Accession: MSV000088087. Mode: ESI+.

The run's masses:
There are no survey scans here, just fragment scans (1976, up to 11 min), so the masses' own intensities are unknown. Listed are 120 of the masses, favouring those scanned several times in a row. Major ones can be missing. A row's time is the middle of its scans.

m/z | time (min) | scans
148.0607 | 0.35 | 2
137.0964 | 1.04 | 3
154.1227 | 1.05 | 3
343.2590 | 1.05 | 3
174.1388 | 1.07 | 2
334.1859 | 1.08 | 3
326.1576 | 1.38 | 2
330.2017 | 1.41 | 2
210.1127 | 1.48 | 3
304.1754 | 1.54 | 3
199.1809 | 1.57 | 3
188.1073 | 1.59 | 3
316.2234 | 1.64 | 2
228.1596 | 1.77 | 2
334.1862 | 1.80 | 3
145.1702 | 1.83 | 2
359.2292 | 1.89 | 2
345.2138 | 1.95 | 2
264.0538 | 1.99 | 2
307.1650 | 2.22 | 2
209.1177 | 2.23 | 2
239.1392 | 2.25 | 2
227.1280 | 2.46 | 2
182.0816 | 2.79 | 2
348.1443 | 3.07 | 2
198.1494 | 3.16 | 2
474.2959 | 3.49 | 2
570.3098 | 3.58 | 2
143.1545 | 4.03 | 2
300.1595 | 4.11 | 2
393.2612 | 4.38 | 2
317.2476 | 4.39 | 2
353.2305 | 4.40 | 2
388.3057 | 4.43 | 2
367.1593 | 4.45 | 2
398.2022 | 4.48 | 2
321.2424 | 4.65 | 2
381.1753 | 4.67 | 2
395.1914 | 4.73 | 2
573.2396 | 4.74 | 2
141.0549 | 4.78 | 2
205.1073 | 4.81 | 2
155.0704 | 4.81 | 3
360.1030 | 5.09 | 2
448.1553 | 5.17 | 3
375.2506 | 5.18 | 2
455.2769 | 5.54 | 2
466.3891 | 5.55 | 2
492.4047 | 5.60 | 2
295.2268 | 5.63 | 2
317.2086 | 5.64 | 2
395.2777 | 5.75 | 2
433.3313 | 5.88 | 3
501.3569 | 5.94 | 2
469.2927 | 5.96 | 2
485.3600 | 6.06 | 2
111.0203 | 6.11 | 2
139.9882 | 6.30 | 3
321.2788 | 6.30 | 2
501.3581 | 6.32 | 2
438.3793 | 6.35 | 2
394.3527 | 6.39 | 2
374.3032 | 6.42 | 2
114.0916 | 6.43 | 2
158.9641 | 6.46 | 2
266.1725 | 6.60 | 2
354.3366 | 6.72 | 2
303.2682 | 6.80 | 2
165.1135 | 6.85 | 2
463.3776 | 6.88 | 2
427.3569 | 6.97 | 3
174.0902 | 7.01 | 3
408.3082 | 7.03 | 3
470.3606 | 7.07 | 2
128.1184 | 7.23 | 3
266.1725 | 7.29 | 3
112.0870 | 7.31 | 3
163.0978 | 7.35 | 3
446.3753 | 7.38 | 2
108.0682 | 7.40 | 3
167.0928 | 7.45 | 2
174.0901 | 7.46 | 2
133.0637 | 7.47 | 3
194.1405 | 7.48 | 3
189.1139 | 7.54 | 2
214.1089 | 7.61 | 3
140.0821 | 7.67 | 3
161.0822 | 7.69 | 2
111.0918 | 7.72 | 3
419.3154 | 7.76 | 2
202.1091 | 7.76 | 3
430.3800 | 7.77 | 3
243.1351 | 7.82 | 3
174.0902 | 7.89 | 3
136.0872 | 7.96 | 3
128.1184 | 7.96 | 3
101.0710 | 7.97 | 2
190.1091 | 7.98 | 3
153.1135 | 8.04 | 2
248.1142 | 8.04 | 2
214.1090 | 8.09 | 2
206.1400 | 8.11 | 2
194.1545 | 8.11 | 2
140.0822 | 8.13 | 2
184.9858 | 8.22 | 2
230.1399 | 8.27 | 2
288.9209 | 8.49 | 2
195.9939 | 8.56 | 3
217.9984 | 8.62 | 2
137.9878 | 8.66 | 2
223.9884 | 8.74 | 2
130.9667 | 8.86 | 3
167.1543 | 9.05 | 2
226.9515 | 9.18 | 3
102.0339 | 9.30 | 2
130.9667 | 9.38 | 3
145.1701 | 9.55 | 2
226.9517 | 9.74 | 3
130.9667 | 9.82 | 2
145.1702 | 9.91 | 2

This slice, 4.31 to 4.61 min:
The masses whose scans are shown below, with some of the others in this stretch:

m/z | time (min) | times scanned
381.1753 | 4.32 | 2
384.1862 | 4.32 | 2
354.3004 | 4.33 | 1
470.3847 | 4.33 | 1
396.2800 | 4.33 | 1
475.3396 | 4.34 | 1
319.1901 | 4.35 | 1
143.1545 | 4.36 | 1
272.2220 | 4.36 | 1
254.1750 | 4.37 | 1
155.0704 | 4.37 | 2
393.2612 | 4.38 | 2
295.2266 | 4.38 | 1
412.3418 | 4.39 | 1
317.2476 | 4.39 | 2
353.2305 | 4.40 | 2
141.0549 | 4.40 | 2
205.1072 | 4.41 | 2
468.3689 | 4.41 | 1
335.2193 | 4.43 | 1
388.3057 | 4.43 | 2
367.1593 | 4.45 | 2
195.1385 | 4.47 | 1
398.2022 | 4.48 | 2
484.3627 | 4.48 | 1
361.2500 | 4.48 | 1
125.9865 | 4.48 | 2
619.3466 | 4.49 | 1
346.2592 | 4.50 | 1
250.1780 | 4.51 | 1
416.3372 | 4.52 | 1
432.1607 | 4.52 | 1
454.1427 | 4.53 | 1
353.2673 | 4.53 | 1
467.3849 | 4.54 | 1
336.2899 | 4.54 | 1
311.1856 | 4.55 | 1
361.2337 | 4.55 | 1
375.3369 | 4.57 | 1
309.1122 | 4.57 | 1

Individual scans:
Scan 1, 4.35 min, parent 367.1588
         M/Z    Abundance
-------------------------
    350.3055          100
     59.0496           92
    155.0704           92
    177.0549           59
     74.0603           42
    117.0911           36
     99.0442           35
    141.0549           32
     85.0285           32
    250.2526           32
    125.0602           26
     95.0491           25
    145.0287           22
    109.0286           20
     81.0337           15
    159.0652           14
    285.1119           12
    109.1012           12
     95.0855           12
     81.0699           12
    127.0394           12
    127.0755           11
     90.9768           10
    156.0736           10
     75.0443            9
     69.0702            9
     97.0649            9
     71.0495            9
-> Small ions: 159.0652 C7H11O4+, 155.0704 C8H11O3+, 141.0549 C7H9O3+, 127.0755 C7H11O2+, 127.0394 C6H7O3+, 125.0602 C7H9O2+, 117.0911 C6H13O2+, 109.1012 C8H13+, 109.0286 C6H5O2+, 99.0442 C5H7O2+, 97.0649 C6H9O+, 95.0855 C7H11+, 95.0491 C6H7O+, 85.0285 C4H5O2+, 81.0699 C6H9+, 81.0337 C5H5O+, 75.0443 C3H7O2+, 74.0603 C3H8NO+, 71.0495 C4H7O+, 69.0702 C5H9+, 59.0496 C3H7O+. Formula: undetermined. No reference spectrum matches.

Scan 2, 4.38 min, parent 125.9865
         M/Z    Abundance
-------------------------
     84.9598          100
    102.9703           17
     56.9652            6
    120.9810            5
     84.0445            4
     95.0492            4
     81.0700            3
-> Likely calcium adduct ion: CaC3H4NO2+. Estimated probability 0.65.

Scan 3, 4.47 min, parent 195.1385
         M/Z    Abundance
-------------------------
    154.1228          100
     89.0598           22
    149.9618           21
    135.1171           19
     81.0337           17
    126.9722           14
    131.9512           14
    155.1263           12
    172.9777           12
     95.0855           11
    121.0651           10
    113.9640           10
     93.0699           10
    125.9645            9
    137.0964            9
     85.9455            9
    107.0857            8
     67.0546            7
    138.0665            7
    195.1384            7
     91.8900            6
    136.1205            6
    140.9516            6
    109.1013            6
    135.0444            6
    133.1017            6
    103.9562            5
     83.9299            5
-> Ion C12H19O2+, likely [M+H]+ of C12H18O2; structure open. Some main peaks are unassigned, so the spectrum may be mixed.

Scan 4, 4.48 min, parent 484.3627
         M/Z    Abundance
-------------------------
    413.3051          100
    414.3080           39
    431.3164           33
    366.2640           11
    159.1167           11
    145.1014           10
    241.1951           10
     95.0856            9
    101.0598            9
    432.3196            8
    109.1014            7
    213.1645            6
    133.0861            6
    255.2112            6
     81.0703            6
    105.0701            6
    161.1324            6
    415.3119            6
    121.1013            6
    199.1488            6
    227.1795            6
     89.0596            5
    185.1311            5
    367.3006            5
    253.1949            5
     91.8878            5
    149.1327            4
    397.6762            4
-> Ion C27H50NO6+, likely [M+NH4]+ of C27H46O6; structure open. Estimated probability 0.95. Class: Steroids and steroid derivatives.
Possible structures for C27H46O6 [M+NH4]+ (probability): 13% CC(CCC(O)C(C)C(=O)O)C1CCC2C3C(O)CC4CC(O)CCC4(C)C3CC(O)C12C; 11% CC(CCCC(C)(O)C(=O)O)C1CCC2C3C(O)CC4CC(O)CCC4(C)C3CC(O)C12C; 3% CC(CCC(O)C(C)C(=O)O)C1C(O)CC2C3C(O)CC4CC(O)CCC4(C)C3CCC21C; 73% not listed
Annotated peaks: 431.3164: C27H43O4+ loss of 2 H2O + NH3; 413.3051: C27H41O3+; 367.3006: C26H39O+; 366.2640: C21H36NO4+; 255.2112: C19H27+; 253.1949: C19H25+; 241.1951: C18H25+; 227.1795: C17H23+; 213.1645: C16H21+; 199.1488: C15H19+; 161.1324: C12H17+; 159.1167: C12H15+; 149.1327: C11H17+; 145.1014: C11H13+; 121.1013: C9H13+; 109.1014: C8H13+; 105.0701: C8H9+; 101.0598: C5H9O2+; 95.0856: C7H11+; 81.0703: C6H9+

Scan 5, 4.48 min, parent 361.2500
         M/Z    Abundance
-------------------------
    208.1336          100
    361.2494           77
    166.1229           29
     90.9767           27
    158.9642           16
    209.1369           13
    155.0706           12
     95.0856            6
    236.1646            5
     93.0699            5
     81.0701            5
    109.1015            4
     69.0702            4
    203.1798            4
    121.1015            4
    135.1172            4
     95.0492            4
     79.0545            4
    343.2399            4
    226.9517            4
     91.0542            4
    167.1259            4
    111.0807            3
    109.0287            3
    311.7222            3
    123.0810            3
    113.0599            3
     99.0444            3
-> Best ion formula, uncertain: C21H33N2O3+. Estimated probability 0.81.
Possible structures for C21H32N2O3 [M+H]+ (probability): 13% O=C(CN1CC2(CCCCC2)CC1=O)CN1CC2(CCCCC2)CC1=O (in silico); 87% not listed
Annotated peaks: 361.2494: C21H33N2O3+ (precursor); 236.1646: C14H22NO2+; 208.1336: C12H18NO2+; 203.1798: C15H23+; 166.1229: C10H16NO+; 155.0706: C8H11O3+; 121.1015: C9H13+; 109.1015: C8H13+; 95.0856: C7H11+; 93.0699: C7H9+; 81.0701: C6H9+; 69.0702: C5H9+

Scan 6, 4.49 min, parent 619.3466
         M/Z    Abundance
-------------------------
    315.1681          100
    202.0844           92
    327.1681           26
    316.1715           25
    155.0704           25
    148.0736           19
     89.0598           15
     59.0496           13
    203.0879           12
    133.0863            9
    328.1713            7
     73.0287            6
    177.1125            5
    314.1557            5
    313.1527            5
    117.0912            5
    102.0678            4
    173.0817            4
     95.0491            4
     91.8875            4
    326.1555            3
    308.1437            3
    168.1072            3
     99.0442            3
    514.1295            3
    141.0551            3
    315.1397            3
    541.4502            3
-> [M+Na]+ of C33H48N4O6, probably Stercobilinogen, CCC1C(=O)NC(Cc2[nH]c(Cc3[nH]c(CC4NC(=O)C(C)C4CC)c(C)c3CCC(=O)O)c(CCC(=O)O)c2C)C1C. Estimated probability 0.73.
Possible structures for C33H48N4O6 [M+Na]+ (probability): 73% Stercobilinogen, CCC1C(=O)NC(Cc2[nH]c(Cc3[nH]c(CC4NC(=O)C(C)C4CC)c(C)c3CCC(=O)O)c(CCC(=O)O)c2C)C1C; 27% not listed
Annotated peaks: 327.1681: C17H24N2NaO3+; 315.1681: C16H24N2NaO3+; 313.1527: C16H22N2NaO3+; 202.0844: C10H13NNaO2+; 155.0704: C8H11O3+; 148.0736: C7H11NNaO+; 117.0912: C6H13O2+; 73.0287: C3H5O2+; 59.0496: C3H7O+

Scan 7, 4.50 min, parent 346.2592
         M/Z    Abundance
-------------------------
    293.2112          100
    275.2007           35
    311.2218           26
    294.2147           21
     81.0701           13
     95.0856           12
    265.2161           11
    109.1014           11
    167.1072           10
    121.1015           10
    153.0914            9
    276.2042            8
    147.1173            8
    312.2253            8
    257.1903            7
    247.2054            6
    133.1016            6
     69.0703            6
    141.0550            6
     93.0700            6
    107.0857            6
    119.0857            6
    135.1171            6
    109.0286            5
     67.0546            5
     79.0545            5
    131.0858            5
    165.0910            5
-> Ion C18H36NO5+, likely [M+NH4]+ of C18H32O5; structure open. Estimated probability 0.98. Class: Fatty Acyls.
Annotated peaks: 311.2218: C18H31O4+ loss of H2O + NH3; 293.2112: C18H29O3+ loss of 2 H2O + NH3; 275.2007: C18H27O2+; 265.2161: C17H29O2+; 257.1903: C18H25O+; 247.2054: C17H27O+; 167.1072: C10H15O2+; 165.0910: C10H13O2+; 153.0914: C9H13O2+; 147.1173: C11H15+; 141.0550: C7H9O3+; 135.1171: C10H15+; 133.1016: C10H13+; 131.0858: C10H11+; 121.1015: C9H13+; 119.0857: C9H11+; 109.1014: C8H13+; 109.0286: C6H5O2+; 107.0857: C8H11+; 95.0856: C7H11+; 93.0700: C7H9+; 81.0701: C6H9+; 79.0545: C6H7+; 69.0703: C5H9+; 67.0546: C5H7+

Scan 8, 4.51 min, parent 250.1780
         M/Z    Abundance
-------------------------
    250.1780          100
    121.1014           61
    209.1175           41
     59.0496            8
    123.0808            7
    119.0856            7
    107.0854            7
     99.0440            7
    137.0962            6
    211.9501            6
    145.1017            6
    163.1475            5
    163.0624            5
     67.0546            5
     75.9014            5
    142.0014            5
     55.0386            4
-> Tentatively 13-aminotridec-8-enoic acid, NCCCCC=CCCCCCCC(=O)O or a related isomer (C13H25NO2, [M+Na]+). This ion alone may not settle the call. Estimated probability 0.62.
Annotated peaks: 250.1780: C13H25NNaO2+ (precursor); 163.1475: C12H19+; 145.1017: C11H13+; 137.0962: C9H13O+; 123.0808: C8H11O+; 121.1014: C9H13+; 119.0856: C9H11+; 107.0854: C8H11+; 99.0440: C5H7O2+; 67.0546: C5H7+; 59.0496: C3H7O+

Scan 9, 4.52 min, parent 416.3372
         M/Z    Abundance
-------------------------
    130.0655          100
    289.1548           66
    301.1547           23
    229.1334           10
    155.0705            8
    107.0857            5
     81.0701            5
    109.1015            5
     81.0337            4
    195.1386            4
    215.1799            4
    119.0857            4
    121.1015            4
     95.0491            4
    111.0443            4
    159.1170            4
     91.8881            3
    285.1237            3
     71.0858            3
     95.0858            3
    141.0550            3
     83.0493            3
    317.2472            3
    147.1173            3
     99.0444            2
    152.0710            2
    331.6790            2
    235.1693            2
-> Best ion formula, uncertain: C23H46NO5+. A better scan would help confirm this. Estimated probability 0.72.
Annotated peaks: 215.1799: C16H23+; 195.1386: C12H19O2+; 155.0705: C8H11O3+; 130.0655: C9H8N+; 109.1015: C8H13+; 107.0857: C8H11+; 81.0701: C6H9+; 81.0337: C5H5O+

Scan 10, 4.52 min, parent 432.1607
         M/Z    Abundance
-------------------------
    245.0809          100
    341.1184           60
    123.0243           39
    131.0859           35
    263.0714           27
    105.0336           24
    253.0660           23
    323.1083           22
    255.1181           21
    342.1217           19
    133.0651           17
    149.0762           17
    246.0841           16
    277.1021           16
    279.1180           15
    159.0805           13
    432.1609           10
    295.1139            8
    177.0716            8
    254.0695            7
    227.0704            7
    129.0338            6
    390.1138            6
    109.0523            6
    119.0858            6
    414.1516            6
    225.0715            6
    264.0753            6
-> Best ion formula, uncertain: C26H23FNO4+. Estimated probability 0.78.
Annotated peaks: 432.1609: C26H23FNO4+ (precursor); 414.1516: C26H21FNO3+ loss of H2O; 390.1138: C23H17FNO4+ loss of C3H6; 323.1083: C20H16FO3+; 295.1139: C19H16FO2+; 245.0809: C14H13O4+; 227.0704: C14H11O3+; 225.0715: C15H10FO+; 177.0716: C11H10FO+; 159.0805: C11H11O+; 149.0762: C10H10F+; 133.0651: C9H9O+; 123.0243: C7H4FO+; 119.0858: C9H11+; 105.0336: C7H5O+

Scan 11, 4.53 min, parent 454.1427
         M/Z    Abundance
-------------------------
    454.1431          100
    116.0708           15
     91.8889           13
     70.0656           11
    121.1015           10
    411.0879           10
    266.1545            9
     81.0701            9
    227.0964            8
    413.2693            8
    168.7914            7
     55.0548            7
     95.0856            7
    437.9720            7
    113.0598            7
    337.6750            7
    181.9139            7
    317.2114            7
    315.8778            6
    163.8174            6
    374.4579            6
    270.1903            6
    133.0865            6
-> Ion C26H22FNNaO4+, likely [M+Na]+ of C26H22FNO4; structure open. This ion alone may not settle the call. Estimated probability 0.72.
Annotated peaks: 454.1431: C26H22FNNaO4+ (precursor); 411.0879: C23H15FNNaO4+•; 266.1545: C18H20NO+; 227.0964: C11H14FNO3+•; 116.0708: C5H10NO2+; 113.0598: C6H9O2+; 95.0856: C7H11+; 81.0701: C6H9+; 70.0656: C4H8N+; 55.0548: C4H7+

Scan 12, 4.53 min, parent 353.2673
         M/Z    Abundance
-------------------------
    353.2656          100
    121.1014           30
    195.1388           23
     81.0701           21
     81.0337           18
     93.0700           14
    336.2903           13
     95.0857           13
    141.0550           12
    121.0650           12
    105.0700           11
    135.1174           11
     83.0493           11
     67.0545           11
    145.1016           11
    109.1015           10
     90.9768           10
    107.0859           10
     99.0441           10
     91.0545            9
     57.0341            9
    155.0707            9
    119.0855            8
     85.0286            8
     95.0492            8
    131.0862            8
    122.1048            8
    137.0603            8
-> Small ions: 155.0707 C8H11O3+, 145.1016 C11H13+, 141.0550 C7H9O3+, 137.0603 C8H9O2+, 135.1174 C10H15+, 131.0862 C10H11+, 121.1014 C9H13+, 121.0650 C8H9O+, 119.0855 C9H11+, 109.1015 C8H13+, 107.0859 C8H11+, 105.0700 C8H9+, 99.0441 C5H7O2+, 95.0857 C7H11+, 95.0492 C6H7O+, 93.0700 C7H9+, 91.0545 C7H7+, 85.0286 C4H5O2+, 83.0493 C5H7O+, 81.0701 C6H9+, 81.0337 C5H5O+, 67.0545 C5H7+, 57.0341 C3H5O+. Formula: undetermined. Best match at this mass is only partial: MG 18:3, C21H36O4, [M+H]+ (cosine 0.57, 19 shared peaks). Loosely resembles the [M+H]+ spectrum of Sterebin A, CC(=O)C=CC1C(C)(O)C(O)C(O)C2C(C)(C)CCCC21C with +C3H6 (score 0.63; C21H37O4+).

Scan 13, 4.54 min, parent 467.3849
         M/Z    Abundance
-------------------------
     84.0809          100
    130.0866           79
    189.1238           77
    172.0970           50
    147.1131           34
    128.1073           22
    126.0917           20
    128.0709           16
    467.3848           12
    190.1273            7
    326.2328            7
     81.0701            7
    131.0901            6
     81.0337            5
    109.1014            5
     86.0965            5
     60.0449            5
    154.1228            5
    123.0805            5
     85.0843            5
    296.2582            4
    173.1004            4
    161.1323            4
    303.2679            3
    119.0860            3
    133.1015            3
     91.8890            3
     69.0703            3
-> Ion C27H51N2O4+, likely [M+H]+ of C27H50N2O4; structure open. Estimated probability 0.88.
Annotated peaks: 467.3848: C27H51N2O4+ (precursor); 326.2328: C18H32NO4+; 296.2582: C18H34NO2+; 189.1238: C8H17N2O3+; 172.0970: C8H14NO3+; 154.1228: C9H16NO+; 147.1131: C6H15N2O2+; 130.0866: C6H12NO2+; 128.1073: C7H14NO+; 128.0709: C6H10NO2+; 126.0917: C7H12NO+; 123.0805: C8H11O+; 109.1014: C8H13+; 86.0965: C5H12N+; 84.0809: C5H10N+; 81.0701: C6H9+; 81.0337: C5H5O+; 60.0449: C2H6NO+

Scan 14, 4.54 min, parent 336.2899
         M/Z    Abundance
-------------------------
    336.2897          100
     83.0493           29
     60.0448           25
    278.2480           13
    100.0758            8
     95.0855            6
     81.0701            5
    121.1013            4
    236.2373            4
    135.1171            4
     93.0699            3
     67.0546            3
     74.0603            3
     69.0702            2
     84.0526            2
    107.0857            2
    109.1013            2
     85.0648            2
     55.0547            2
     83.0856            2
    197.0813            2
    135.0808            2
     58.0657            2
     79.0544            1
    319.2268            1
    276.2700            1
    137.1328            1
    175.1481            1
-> Ion formula C21H38NO2+; adduct and structure open. Estimated probability 0.99.
Annotated peaks: 336.2897: C21H38NO2+ (precursor); 278.2480: C18H32NO+ loss of C3H6O; 236.2373: C16H30N+; 175.1481: C13H19+; 137.1328: C10H17+; 135.1171: C10H15+; 135.0808: C9H11O+; 121.1013: C9H13+; 109.1013: C8H13+; 107.0857: C8H11+; 100.0758: C5H10NO+; 95.0855: C7H11+; 93.0699: C7H9+; 85.0648: C5H9O+; 83.0856: C6H11+; 83.0493: C5H7O+; 81.0701: C6H9+; 79.0544: C6H7+; 74.0603: C3H8NO+; 69.0702: C5H9+; 67.0546: C5H7+; 60.0448: C2H6NO+; 58.0657: C3H8N+; 55.0547: C4H7+

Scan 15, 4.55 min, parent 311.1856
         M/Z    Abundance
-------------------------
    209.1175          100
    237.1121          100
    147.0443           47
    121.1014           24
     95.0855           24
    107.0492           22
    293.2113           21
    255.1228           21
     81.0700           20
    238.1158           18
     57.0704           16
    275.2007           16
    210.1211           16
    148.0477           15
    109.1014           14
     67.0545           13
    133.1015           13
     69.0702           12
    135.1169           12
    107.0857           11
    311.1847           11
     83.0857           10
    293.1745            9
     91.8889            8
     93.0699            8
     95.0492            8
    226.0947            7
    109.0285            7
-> Best ion formula, uncertain: C17H27O5+. Estimated probability 0.79.
Annotated peaks: 311.1847: C17H27O5+ (precursor); 293.1745: C17H25O4+ loss of H2O; 255.1228: C13H19O5+ loss of C4H8; 237.1121: C13H17O4+ loss of C4H10O; 209.1175: C12H17O3+; 147.0443: C9H7O2+; 135.1169: C10H15+; 133.1015: C10H13+; 121.1014: C9H13+; 109.1014: C8H13+; 109.0285: C6H5O2+; 107.0857: C8H11+; 107.0492: C7H7O+; 95.0855: C7H11+; 95.0492: C6H7O+; 93.0699: C7H9+; 83.0857: C6H11+; 81.0700: C6H9+; 69.0702: C5H9+; 67.0545: C5H7+; 57.0704: C4H9+

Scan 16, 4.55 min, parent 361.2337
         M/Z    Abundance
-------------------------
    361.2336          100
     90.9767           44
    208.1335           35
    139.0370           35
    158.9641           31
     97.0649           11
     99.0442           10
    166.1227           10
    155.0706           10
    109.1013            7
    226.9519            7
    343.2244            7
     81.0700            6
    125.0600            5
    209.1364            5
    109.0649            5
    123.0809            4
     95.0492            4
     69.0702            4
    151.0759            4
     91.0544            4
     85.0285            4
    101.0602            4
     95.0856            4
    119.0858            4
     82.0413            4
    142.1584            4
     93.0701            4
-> Best ion formula, uncertain: C20H34NaO4+. A better scan would help confirm this.

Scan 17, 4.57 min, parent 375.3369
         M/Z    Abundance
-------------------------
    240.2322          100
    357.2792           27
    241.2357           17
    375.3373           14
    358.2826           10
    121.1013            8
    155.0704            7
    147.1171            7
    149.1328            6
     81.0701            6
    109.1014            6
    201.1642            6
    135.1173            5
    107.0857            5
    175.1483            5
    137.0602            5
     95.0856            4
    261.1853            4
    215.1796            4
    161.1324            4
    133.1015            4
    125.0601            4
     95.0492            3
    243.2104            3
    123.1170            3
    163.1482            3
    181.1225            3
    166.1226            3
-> Small ions: 155.0704 C8H11O3+, 149.1328 C11H17+, 147.1171 C11H15+, 135.1173 C10H15+, 121.1013 C9H13+, 109.1014 C8H13+, 107.0857 C8H11+, 81.0701 C6H9+. Candidate ion formulas, none certain: C24H43N2O+, score 0.34. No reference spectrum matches.

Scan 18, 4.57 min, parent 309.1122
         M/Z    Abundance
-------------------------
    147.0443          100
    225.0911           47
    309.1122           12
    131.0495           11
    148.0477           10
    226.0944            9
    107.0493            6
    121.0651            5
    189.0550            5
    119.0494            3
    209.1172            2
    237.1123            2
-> Level 2: Bisdemethoxycurcumin | C19H16O4 | [M+H]+ | O=C(C=Cc1ccc(O)cc1)CC(=O)C=Cc1ccc(O)cc1 Could also be 5-hydroxy-1,7-bis(4-hydroxyphenyl)hepta-1,4,6-trien-3-one (O=C(C=Cc1ccc(O)cc1)C=C(O)C=Cc1ccc(O)cc1).
Annotated peaks: 309.1122: C19H17O4+ (precursor); 225.0911: C15H13O2+ loss of C4H4O2; 189.0550: C11H9O3+; 147.0443: C9H7O2+; 131.0495: C9H7O+; 121.0651: C8H9O+; 119.0494: C8H7O+; 107.0493: C7H7O+

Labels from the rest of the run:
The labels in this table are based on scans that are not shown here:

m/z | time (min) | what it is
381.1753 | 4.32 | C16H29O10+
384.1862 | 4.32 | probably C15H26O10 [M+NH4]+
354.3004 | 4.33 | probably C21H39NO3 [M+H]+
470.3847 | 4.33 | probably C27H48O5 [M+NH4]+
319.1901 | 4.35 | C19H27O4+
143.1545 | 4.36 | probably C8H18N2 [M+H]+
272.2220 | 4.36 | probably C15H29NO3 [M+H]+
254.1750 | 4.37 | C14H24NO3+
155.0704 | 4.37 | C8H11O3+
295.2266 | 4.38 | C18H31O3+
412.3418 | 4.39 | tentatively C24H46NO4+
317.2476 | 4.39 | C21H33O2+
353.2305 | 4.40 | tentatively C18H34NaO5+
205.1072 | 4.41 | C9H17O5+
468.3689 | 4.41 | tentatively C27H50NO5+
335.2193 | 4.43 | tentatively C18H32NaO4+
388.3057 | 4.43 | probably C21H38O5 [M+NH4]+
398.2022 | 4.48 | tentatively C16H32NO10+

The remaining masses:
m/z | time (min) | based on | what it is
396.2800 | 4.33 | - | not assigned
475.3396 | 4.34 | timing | probably [M+Na]+ of the molecule that gives 470.3847 (C27H48O5)
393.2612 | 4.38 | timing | probably [M+Na]+ of the molecule that gives 388.3057 (C21H38O5)
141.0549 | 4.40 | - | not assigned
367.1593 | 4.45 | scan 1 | not assigned
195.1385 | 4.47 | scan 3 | probably C12H18O2 [M+H]+ (the spectrum may be mixed)
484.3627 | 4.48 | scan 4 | probably C27H46O6 [M+NH4]+
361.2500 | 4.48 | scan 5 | tentatively C21H33N2O3+
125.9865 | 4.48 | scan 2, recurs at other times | probably a calcium adduct ion (perhaps background, or a peak's tail)
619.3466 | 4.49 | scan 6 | likely Stercobilinogen, C33H48N4O6 [M+Na]+
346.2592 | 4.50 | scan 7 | probably C18H32O5 [M+NH4]+
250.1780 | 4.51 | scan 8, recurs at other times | tentatively 13-aminotridec-8-enoic acid or an isomer, C13H25NO2 [M+Na]+ (perhaps background, or a peak's tail)
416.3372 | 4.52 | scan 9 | tentatively C23H46NO5+
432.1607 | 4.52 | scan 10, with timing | probably [M+H]+ of the molecule that gives 454.1427 (C26H22FNO4)
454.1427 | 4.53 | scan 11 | probably C26H22FNO4 [M+Na]+
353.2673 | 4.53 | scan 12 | not assigned
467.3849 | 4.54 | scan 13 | probably C27H50N2O4 [M+H]+
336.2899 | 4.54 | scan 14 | C21H38NO2+
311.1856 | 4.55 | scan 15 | tentatively C17H27O5+
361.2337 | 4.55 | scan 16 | tentatively C20H34NaO4+
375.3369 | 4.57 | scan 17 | not assigned
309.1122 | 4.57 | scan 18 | putatively Bisdemethoxycurcumin or an isomer, C19H16O4 [M+H]+

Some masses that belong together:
- At 4.33 min, 2 masses probably come from one molecule, C27H48O5: 470.3847 [M+NH4]+ and 475.3396 [M+Na]+.
- At 4.43 min, 2 masses probably come from one molecule, C21H38O5: 388.3057 [M+NH4]+ and 393.2612 [M+Na]+.
- At 4.53 min, 2 masses probably come from one molecule, C26H22FNO4: 454.1427 [M+Na]+ and 432.1607 [M+H]+.